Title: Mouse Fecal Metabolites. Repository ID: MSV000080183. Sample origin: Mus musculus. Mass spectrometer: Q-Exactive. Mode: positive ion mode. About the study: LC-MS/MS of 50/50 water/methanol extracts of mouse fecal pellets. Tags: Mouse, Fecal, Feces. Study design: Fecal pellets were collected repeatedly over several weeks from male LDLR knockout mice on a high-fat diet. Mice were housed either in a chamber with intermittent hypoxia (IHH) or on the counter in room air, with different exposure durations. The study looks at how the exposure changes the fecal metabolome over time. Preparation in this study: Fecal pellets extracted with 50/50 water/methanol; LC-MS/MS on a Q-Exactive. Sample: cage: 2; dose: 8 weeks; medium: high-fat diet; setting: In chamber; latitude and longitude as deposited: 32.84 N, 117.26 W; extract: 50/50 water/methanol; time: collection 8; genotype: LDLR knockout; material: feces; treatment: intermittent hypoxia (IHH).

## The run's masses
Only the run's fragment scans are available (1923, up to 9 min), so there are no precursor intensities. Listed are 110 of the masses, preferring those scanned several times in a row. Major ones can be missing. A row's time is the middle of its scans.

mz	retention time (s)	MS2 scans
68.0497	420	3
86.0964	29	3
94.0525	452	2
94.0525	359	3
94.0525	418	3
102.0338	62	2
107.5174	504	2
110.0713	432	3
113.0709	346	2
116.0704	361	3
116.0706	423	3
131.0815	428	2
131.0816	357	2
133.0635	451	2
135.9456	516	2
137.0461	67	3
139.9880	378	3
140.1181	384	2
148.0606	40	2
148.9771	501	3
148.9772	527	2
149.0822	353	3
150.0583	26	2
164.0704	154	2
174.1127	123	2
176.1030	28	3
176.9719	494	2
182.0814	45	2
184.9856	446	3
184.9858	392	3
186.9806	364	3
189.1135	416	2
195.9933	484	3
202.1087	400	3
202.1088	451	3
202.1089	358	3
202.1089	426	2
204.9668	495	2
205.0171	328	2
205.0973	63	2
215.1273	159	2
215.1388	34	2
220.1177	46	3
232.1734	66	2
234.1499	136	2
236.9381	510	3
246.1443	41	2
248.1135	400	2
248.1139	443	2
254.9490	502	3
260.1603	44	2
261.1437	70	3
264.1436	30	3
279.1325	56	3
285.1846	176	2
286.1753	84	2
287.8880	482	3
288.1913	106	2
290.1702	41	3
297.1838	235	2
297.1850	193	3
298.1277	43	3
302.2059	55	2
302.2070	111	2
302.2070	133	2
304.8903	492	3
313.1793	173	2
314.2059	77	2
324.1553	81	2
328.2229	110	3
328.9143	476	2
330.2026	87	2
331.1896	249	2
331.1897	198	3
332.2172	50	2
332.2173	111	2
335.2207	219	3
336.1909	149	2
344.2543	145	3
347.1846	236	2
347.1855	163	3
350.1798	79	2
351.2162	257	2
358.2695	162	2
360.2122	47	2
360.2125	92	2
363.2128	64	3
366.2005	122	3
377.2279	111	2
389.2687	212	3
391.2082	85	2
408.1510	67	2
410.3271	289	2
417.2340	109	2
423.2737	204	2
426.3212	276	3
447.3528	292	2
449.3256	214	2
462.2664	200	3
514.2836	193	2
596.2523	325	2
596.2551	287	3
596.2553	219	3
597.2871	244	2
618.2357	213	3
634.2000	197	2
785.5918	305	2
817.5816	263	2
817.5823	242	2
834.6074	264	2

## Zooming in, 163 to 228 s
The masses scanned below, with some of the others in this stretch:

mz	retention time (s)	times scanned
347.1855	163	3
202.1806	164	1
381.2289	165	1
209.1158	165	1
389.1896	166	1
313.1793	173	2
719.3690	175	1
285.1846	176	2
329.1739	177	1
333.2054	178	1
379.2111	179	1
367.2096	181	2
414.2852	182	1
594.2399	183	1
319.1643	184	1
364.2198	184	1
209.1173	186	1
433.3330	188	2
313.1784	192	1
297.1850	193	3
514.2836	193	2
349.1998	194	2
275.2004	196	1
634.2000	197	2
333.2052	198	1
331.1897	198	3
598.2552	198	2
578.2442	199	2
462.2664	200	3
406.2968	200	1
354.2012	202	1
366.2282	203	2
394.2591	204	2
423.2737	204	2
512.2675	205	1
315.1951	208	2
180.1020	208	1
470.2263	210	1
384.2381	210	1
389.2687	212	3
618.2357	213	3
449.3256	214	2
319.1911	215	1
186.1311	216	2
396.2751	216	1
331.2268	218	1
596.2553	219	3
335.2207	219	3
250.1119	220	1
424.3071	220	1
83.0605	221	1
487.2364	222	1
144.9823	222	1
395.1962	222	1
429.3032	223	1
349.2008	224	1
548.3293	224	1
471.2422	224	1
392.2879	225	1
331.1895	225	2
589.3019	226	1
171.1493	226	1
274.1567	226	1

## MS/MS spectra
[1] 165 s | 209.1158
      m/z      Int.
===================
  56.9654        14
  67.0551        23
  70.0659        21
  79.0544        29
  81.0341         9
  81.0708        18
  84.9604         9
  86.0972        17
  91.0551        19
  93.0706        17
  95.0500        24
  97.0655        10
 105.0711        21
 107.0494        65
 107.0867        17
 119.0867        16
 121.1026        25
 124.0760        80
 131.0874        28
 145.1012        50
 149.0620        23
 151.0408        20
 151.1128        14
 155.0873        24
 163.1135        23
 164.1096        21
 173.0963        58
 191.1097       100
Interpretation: Fragments with one fitting formula: 145.1012 C11H13+, 97.0655 C6H9O+, 86.0972 C5H12N+, 81.0708 C6H9+, 79.0544 C6H7+, 70.0659 C4H8N+, 67.0551 C5H7+. Commonly read as 86.0972 (leucine or isoleucine immonium), 70.0659 (proline immonium), though other structures fit. Formula: undetermined. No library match.

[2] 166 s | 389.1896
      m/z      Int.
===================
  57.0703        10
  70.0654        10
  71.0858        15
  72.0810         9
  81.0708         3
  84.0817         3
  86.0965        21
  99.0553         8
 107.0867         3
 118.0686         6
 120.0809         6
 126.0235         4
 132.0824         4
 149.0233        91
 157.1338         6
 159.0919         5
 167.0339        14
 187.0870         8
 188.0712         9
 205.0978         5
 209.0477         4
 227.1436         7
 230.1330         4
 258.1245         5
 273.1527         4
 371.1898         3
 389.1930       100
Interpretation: Fragments with one fitting formula: 120.0809 C8H10N+, 99.0553 C4H7N2O+, 86.0965 C5H12N+, 72.0810 C4H10N+, 71.0858 C5H11+, 70.0654 C4H8N+, 57.0703 C4H9+. Commonly read as 86.0965 (leucine or isoleucine immonium), though other structures fit. Ranked ion formulas (unconfirmed): C21H29N2O3S+, score 0.31. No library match.

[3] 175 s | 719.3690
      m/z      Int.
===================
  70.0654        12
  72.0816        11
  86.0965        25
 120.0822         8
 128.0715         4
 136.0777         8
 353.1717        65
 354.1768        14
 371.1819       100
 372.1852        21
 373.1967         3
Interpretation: Fragments with one fitting formula: 86.0965 C5H12N+, 72.0816 C4H10N+, 70.0654 C4H8N+. Commonly read as 86.0965 (leucine or isoleucine immonium), though other structures fit. Formula: undetermined. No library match.

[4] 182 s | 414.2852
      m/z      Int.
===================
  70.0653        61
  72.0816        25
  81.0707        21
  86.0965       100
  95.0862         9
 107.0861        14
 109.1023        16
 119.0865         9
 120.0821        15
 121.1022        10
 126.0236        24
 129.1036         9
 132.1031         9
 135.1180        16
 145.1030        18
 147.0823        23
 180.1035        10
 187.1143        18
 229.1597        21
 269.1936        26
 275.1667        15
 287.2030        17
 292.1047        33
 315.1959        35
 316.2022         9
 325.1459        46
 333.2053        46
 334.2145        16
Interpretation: Composition C22H40NO6+; not identified further. This ion alone may not settle the call. (p = 0.90).
Assigned peaks:
- 334.2145 C20H30O4+•
- 333.2053 C20H29O4+
- 315.1959 C20H27O3+
- 135.1180 C10H15+
- 132.1031 C6H14NO2+
- 121.1022 C9H13+
- 119.0865 C9H11+
- 109.1023 C8H13+
- 107.0861 C8H11+
- 95.0862 C7H11+
- 86.0965 C5H12N+
- 81.0707 C6H9+
- 72.0816 C4H10N+
- 70.0653 C4H8N+

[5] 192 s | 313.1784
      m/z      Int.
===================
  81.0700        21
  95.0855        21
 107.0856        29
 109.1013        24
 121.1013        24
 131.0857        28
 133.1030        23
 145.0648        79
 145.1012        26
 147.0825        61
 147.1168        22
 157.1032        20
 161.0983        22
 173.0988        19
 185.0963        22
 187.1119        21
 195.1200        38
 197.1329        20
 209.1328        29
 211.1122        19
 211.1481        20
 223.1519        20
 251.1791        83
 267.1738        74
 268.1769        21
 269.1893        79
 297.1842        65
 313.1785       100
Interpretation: Ion formula probably C20H25O3+. (p = 0.78).
Assigned peaks:
- 313.1785 C20H25O3+ (precursor)
- 269.1893 C19H25O+ (loss of CO2)
- 267.1738 C19H23O+ (loss of CH2O2)
- 251.1791 C19H23+ (loss of CH2O3)
- 211.1481 C16H19+
- 211.1122 C15H15O+
- 209.1328 C16H17+
- 197.1329 C15H17+
- 187.1119 C13H15O+
- 185.0963 C13H13O+
- 147.1168 C11H15+
- 145.1012 C11H13+
- 145.0648 C10H9O+
- 131.0857 C10H11+
- 121.1013 C9H13+
- 109.1013 C8H13+
- 107.0856 C8H11+
- 95.0855 C7H11+
- 81.0700 C6H9+

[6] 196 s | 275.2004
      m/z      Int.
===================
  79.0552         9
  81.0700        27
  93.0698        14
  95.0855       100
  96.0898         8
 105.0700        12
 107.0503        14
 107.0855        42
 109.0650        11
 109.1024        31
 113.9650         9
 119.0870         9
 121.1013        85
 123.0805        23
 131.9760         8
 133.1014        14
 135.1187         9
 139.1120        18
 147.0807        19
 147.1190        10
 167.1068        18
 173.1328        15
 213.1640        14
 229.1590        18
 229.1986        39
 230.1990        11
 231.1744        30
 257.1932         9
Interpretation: Composition C18H27O2+; not identified further. (p = 1.00).
Assigned peaks:
- 231.1744 C16H23O+ (loss of C2H4O)
- 229.1590 C16H21O+ (loss of C2H6O)
- 213.1640 C16H21+ (loss of C2H6O2)
- 173.1328 C13H17+
- 167.1068 C10H15O2+
- 147.0807 C10H11O+
- 139.1120 C9H15O+
- 133.1014 C10H13+
- 123.0805 C8H11O+
- 121.1013 C9H13+
- 109.1024 C8H13+
- 109.0650 C7H9O+
- 107.0855 C8H11+
- 107.0503 C7H7O+
- 105.0700 C8H9+
- 95.0855 C7H11+
- 93.0698 C7H9+
- 81.0700 C6H9+
- 79.0552 C6H7+

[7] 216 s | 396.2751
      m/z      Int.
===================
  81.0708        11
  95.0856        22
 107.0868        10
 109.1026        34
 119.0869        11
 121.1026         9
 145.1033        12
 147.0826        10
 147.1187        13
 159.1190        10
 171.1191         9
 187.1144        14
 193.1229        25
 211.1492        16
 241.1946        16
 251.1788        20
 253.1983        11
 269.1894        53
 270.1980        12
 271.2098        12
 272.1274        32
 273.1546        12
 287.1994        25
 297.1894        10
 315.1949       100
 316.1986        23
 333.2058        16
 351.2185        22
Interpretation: Composition C22H38NO5+; not identified further. (p = 0.92).
Assigned peaks:
- 351.2185 C20H31O5+ (loss of C2H7N)
- 333.2058 C20H29O4+
- 315.1949 C20H27O3+
- 287.1994 C19H27O2+
- 270.1980 C19H26O+•
- 269.1894 C19H25O+
- 251.1788 C19H23+
- 211.1492 C16H19+
- 193.1229 C12H17O2+
- 95.0856 C7H11+
- 81.0708 C6H9+

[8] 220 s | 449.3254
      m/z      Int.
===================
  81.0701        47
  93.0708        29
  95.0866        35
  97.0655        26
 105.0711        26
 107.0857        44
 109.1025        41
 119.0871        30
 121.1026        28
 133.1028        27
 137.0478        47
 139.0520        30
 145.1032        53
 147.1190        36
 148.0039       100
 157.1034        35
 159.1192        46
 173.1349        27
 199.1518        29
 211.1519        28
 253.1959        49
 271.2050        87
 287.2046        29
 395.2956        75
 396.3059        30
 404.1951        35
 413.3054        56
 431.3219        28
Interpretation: Composition C27H45O5+; not identified further. This scan alone may not settle the call. Some main peaks are unassigned, so the spectrum may be mixed.

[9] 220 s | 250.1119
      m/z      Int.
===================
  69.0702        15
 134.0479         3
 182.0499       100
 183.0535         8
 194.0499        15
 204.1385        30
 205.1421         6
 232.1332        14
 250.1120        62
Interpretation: [M+H]+ of C11H15N5S; best candidate, uncertain: N-(3-methylbut-2-enyl)-2-methylsulfanyl-7H-purin-6-amine, CSc1nc(NCC=C(C)C)c2[nH]cnc2n1. (p = 0.69).
Candidates for C11H15N5S [M+H]+, with the chance of each:
- 69% N-(3-methylbut-2-enyl)-2-methylsulfanyl-7H-purin-6-amine, CSc1nc(NCC=C(C)C)c2[nH]cnc2n1
- 31% something else
Assigned peaks:
- 250.1120 C11H16N5S+ (precursor)
- 204.1385 C11H16N4+•
- 194.0499 C7H8N5S+ (loss of C4H8)
- 182.0499 C6H8N5S+ (loss of C5H8)
- 69.0702 C5H9+

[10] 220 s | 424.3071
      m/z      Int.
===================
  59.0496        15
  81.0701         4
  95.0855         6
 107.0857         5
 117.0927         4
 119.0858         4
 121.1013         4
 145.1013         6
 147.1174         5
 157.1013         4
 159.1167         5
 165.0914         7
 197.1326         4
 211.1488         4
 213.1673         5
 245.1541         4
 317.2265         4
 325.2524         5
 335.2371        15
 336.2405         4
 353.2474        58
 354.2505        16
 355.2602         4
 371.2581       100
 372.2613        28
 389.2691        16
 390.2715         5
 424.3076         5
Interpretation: [M+NH4]+ of C24H38O5; probably 3-Dehydrocholic acid, CC(CCC(=O)O)C1CCC2C3C(O)CC4CC(=O)CCC4(C)C3CC(O)C12C or a near isomer. (p = 0.86). Likely class: Steroids and steroid derivatives.
Candidates for C24H38O5 [M+NH4]+, with the chance of each:
- 38% 3-Dehydrocholic acid, CC(CCC(=O)O)C1CCC2C3C(O)CC4CC(=O)CCC4(C)C3CC(O)C12C
- 62% something else
Assigned peaks:
- 424.3076 C24H42NO5+ (precursor)
- 389.2691 C24H37O4+ (loss of H2O + NH3)
- 371.2581 C24H35O3+ (loss of 2 H2O + NH3)
- 353.2474 C24H33O2+
- 335.2371 C24H31O+
- 325.2524 C23H33O+
- 165.0914 C10H13O2+
- 159.1167 C12H15+
- 157.1013 C12H13+
- 147.1174 C11H15+
- 145.1013 C11H13+
- 107.0857 C8H11+
- 95.0855 C7H11+
- 59.0496 C3H7O+

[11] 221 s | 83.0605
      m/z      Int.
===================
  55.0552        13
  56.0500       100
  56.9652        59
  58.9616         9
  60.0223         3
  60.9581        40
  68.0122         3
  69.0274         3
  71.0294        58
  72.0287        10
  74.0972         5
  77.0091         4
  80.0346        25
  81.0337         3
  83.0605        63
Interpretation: Composition C4H7N2+; not identified further. This scan alone may not settle the call. Some main peaks are unassigned, so the spectrum may be mixed.

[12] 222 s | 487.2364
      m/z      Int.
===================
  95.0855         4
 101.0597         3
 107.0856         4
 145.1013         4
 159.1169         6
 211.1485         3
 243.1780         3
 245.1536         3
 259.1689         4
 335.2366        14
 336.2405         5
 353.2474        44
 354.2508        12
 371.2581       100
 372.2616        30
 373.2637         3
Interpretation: Ion formula probably C24H39O8S+. This scan alone may not settle the call.

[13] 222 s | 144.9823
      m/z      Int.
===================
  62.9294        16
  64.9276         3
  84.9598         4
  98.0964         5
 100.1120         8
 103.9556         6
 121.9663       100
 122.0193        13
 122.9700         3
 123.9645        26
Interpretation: Likely inorganic or metal-containing ion. (p = 0.80)

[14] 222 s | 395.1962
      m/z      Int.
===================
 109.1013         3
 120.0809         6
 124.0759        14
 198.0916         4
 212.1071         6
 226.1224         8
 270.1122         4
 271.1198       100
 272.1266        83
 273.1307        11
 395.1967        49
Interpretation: Ion formula probably C23H27N2O4+. (p = 0.81).
Assigned peaks:
- 395.1967 C23H27N2O4+ (precursor)
- 272.1266 C16H18NO3+
- 271.1198 C16H17NO3+•
- 270.1122 C16H16NO3+
- 226.1224 C15H16NO+
- 212.1071 C14H14NO+
- 124.0759 C7H10NO+
- 120.0809 C8H10N+

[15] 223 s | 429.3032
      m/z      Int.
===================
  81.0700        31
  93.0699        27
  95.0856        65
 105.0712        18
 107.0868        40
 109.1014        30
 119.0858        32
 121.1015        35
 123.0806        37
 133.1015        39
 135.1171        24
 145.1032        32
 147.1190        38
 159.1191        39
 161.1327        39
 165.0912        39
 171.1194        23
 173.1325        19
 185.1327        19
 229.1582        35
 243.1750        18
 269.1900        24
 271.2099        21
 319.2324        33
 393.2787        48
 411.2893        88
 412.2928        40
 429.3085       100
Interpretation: Fragments with one fitting formula: 173.1325 C13H17+, 161.1327 C12H17+, 135.1171 C10H15+, 133.1015 C10H13+, 121.1015 C9H13+, 119.0858 C9H11+, 109.1014 C8H13+, 107.0868 C8H11+, 95.0856 C7H11+, 93.0699 C7H9+, 81.0700 C6H9+. Formula: undetermined. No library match.

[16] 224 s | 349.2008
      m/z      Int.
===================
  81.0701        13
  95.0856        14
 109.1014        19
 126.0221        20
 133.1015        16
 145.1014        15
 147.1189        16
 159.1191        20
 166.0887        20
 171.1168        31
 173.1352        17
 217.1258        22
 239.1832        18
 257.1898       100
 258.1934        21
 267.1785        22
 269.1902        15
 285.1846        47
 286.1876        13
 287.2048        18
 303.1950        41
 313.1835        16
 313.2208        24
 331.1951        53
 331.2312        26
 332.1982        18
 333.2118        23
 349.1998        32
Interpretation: Composition C20H29O5+; not identified further.

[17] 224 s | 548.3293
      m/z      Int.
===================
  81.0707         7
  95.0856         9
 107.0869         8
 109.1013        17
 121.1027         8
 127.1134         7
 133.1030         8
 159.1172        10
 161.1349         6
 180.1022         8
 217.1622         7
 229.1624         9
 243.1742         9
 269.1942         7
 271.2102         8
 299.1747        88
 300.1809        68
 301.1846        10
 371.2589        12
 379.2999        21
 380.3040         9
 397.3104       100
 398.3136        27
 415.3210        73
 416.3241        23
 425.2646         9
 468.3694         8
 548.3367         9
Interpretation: Composition C27H50NO8S+; not identified further. This scan alone may not settle the call. (p = 0.93).
Assigned peaks:
- 468.3694 C27H50NO5+ (loss of SO3)
- 415.3210 C24H47O3S+
- 300.1809 C15H26NO5+
- 299.1747 C15H25NO5+•
- 271.2102 C16H31OS+
- 269.1942 C16H29OS+
- 243.1742 C17H23O+
- 229.1624 C13H25OS+
- 217.1622 C12H25OS+
- 180.1022 C10H14NO2+
- 161.1349 C9H21S+
- 159.1172 C12H15+
- 109.1013 C8H13+
- 95.0856 C7H11+
- 81.0707 C6H9+

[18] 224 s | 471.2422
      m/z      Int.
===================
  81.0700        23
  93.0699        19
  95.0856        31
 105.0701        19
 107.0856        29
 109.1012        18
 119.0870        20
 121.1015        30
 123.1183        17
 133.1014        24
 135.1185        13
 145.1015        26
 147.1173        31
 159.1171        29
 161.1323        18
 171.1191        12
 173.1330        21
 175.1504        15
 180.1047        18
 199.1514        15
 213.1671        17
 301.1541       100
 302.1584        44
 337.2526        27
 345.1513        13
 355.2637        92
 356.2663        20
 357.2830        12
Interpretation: Fragments with one fitting formula: 173.1330 C13H17+, 161.1323 C12H17+, 159.1171 C12H15+, 147.1173 C11H15+, 145.1015 C11H13+, 133.1014 C10H13+, 121.1015 C9H13+, 109.1012 C8H13+, 107.0856 C8H11+, 105.0701 C8H9+, 95.0856 C7H11+, 93.0699 C7H9+, 81.0700 C6H9+. Formula: undetermined. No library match.

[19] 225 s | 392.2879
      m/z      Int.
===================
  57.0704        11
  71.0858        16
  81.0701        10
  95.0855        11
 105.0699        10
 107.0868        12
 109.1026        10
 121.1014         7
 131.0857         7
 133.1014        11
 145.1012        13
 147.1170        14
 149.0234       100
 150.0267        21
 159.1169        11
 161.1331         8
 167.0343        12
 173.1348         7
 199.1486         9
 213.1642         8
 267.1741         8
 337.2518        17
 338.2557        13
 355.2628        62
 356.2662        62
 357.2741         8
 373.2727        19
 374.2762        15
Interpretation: Composition C24H39O4+; not identified further. (p = 0.97) Likely class: Steroids and steroid derivatives. What was isolated is the M+1 isotope of that ion.

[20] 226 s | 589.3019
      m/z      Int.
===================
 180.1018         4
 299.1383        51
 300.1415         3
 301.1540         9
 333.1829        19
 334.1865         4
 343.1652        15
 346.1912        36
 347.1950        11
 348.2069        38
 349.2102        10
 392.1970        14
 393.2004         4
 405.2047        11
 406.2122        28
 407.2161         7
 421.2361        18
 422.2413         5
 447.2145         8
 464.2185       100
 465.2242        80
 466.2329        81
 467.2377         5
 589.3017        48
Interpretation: Likely formula C33H40N4O6 ([M+H]+, ion C33H41N4O6+). (p = 0.87). Likely class: Tetrapyrroles and derivatives.
Candidates for C33H40N4O6 [M+H]+, with the chance of each:
- 13% CC=C1C(=CC2=NC(=Cc3[nH]c(CC4NC(=O)C(CC)=C4C)c(C)c3CCC(=O)O)C(CCC(=O)O)=C2C)NC(=O)C1C (in silico)
- 87% something else
Assigned peaks:
- 589.3017 C33H41N4O6+ (precursor)
- 466.2329 C26H32N3O5+
- 465.2242 C28H33O6+
- 464.2185 C26H30N3O5+
- 447.2145 C28H31O5+
- 406.2122 C24H28N3O3+
- 392.1970 C23H26N3O3+
- 348.2069 C22H26N3O+
- 346.1912 C22H24N3O+
- 343.1652 C19H23N2O4+
- 301.1540 C17H21N2O3+
- 299.1383 C17H19N2O3+

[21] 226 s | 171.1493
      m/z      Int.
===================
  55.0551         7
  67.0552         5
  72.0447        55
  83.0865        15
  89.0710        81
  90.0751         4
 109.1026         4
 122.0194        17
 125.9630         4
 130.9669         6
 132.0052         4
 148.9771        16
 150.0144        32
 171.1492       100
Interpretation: [M+H]+ of C9H18N2O; best candidate, uncertain: 3-Cyclohexyl-1,1-dimethylurea, CN(C)C(=O)NC1CCCCC1. (p = 0.63). Likely class: Organic carbonic acids and derivatives.
Candidates for C9H18N2O [M+H]+, with the chance of each:
- 63% 3-Cyclohexyl-1,1-dimethylurea, CN(C)C(=O)NC1CCCCC1
- 37% something else
Assigned peaks:
- 171.1492 C9H19N2O+ (precursor)
- 89.0710 C3H9N2O+ (loss of C6H10)
- 83.0865 C6H11+ (loss of C3H8N2O)
- 72.0447 C3H6NO+ (loss of C6H13N)
- 67.0552 C5H7+
- 55.0551 C4H7+

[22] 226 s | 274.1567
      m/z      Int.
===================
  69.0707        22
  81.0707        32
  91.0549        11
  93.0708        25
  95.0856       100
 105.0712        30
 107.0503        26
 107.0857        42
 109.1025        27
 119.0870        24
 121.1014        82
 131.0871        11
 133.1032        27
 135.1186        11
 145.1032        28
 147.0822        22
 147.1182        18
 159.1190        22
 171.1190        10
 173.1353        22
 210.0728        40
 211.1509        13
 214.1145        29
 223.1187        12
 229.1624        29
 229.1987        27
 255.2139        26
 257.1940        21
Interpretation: Ion formula probably C15H20N3O2+. The call may need more than this one scan.

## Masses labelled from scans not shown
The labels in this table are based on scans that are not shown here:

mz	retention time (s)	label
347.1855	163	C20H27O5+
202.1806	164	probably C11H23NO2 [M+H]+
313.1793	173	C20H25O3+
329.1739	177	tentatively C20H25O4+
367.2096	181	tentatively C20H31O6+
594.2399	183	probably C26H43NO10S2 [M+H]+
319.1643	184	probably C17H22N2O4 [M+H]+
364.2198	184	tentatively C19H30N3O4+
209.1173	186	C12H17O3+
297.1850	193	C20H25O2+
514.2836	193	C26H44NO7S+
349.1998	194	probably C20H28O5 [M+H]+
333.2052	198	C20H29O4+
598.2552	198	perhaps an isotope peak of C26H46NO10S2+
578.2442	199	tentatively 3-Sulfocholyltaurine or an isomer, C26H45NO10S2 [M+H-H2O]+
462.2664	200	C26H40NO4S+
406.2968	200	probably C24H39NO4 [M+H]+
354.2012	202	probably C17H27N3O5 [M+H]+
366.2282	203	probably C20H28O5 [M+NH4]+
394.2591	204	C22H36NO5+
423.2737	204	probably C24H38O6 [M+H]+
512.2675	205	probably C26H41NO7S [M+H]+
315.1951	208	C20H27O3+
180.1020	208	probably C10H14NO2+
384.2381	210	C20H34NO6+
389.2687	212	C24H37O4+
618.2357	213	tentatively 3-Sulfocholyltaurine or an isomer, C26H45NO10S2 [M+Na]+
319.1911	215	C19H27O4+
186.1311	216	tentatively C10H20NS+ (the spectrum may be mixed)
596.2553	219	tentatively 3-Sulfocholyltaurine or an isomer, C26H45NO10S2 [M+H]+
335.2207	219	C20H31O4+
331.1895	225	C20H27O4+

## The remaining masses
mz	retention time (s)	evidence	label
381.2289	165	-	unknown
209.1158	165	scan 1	unknown
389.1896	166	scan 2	unknown
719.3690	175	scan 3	unknown
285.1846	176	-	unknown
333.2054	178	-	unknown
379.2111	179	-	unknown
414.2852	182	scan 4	probably C22H40NO6+
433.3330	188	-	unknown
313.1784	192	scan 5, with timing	probably [M+H-2H2O]+ of the molecule that gives 349.1998 (C20H28O5)
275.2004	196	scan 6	C18H27O2+
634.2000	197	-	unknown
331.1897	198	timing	probably [M+H-H2O]+ of the molecule that gives 349.1998 (C20H28O5)
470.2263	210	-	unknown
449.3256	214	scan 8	probably C27H45O5+ (the spectrum may be mixed)
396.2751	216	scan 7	C22H38NO5+
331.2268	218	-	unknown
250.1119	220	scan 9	tentatively N-(3-methylbut-2-enyl)-2-methylsulfanyl-7H-purin-6-amine, C11H15N5S [M+H]+
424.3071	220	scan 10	likely 3-Dehydrocholic acid or an isomer, C24H38O5 [M+NH4]+
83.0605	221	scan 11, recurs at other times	probably C4H7N2+ (the spectrum may be mixed) (perhaps background, or a peak's tail)
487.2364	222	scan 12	tentatively C24H39O8S+
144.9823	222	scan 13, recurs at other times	probably an inorganic or metal-containing ion (perhaps background, or a peak's tail)
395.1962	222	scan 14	tentatively C23H27N2O4+
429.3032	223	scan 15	unknown
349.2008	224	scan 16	probably C20H29O5+
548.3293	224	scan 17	probably C27H50NO8S+
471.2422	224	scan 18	unknown
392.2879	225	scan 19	perhaps an isotope peak of C24H39O4+
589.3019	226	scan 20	probably C33H40N4O6 [M+H]+
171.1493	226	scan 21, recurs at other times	tentatively 3-Cyclohexyl-1,1-dimethylurea, C9H18N2O [M+H]+ (perhaps background, or a peak's tail)
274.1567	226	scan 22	tentatively C15H20N3O2+

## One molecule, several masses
- At 194 s, 3 masses probably come from one molecule, C20H28O5: 349.1998 [M+H]+, 331.1897 [M+H-H2O]+ and 313.1784 [M+H-2H2O]+.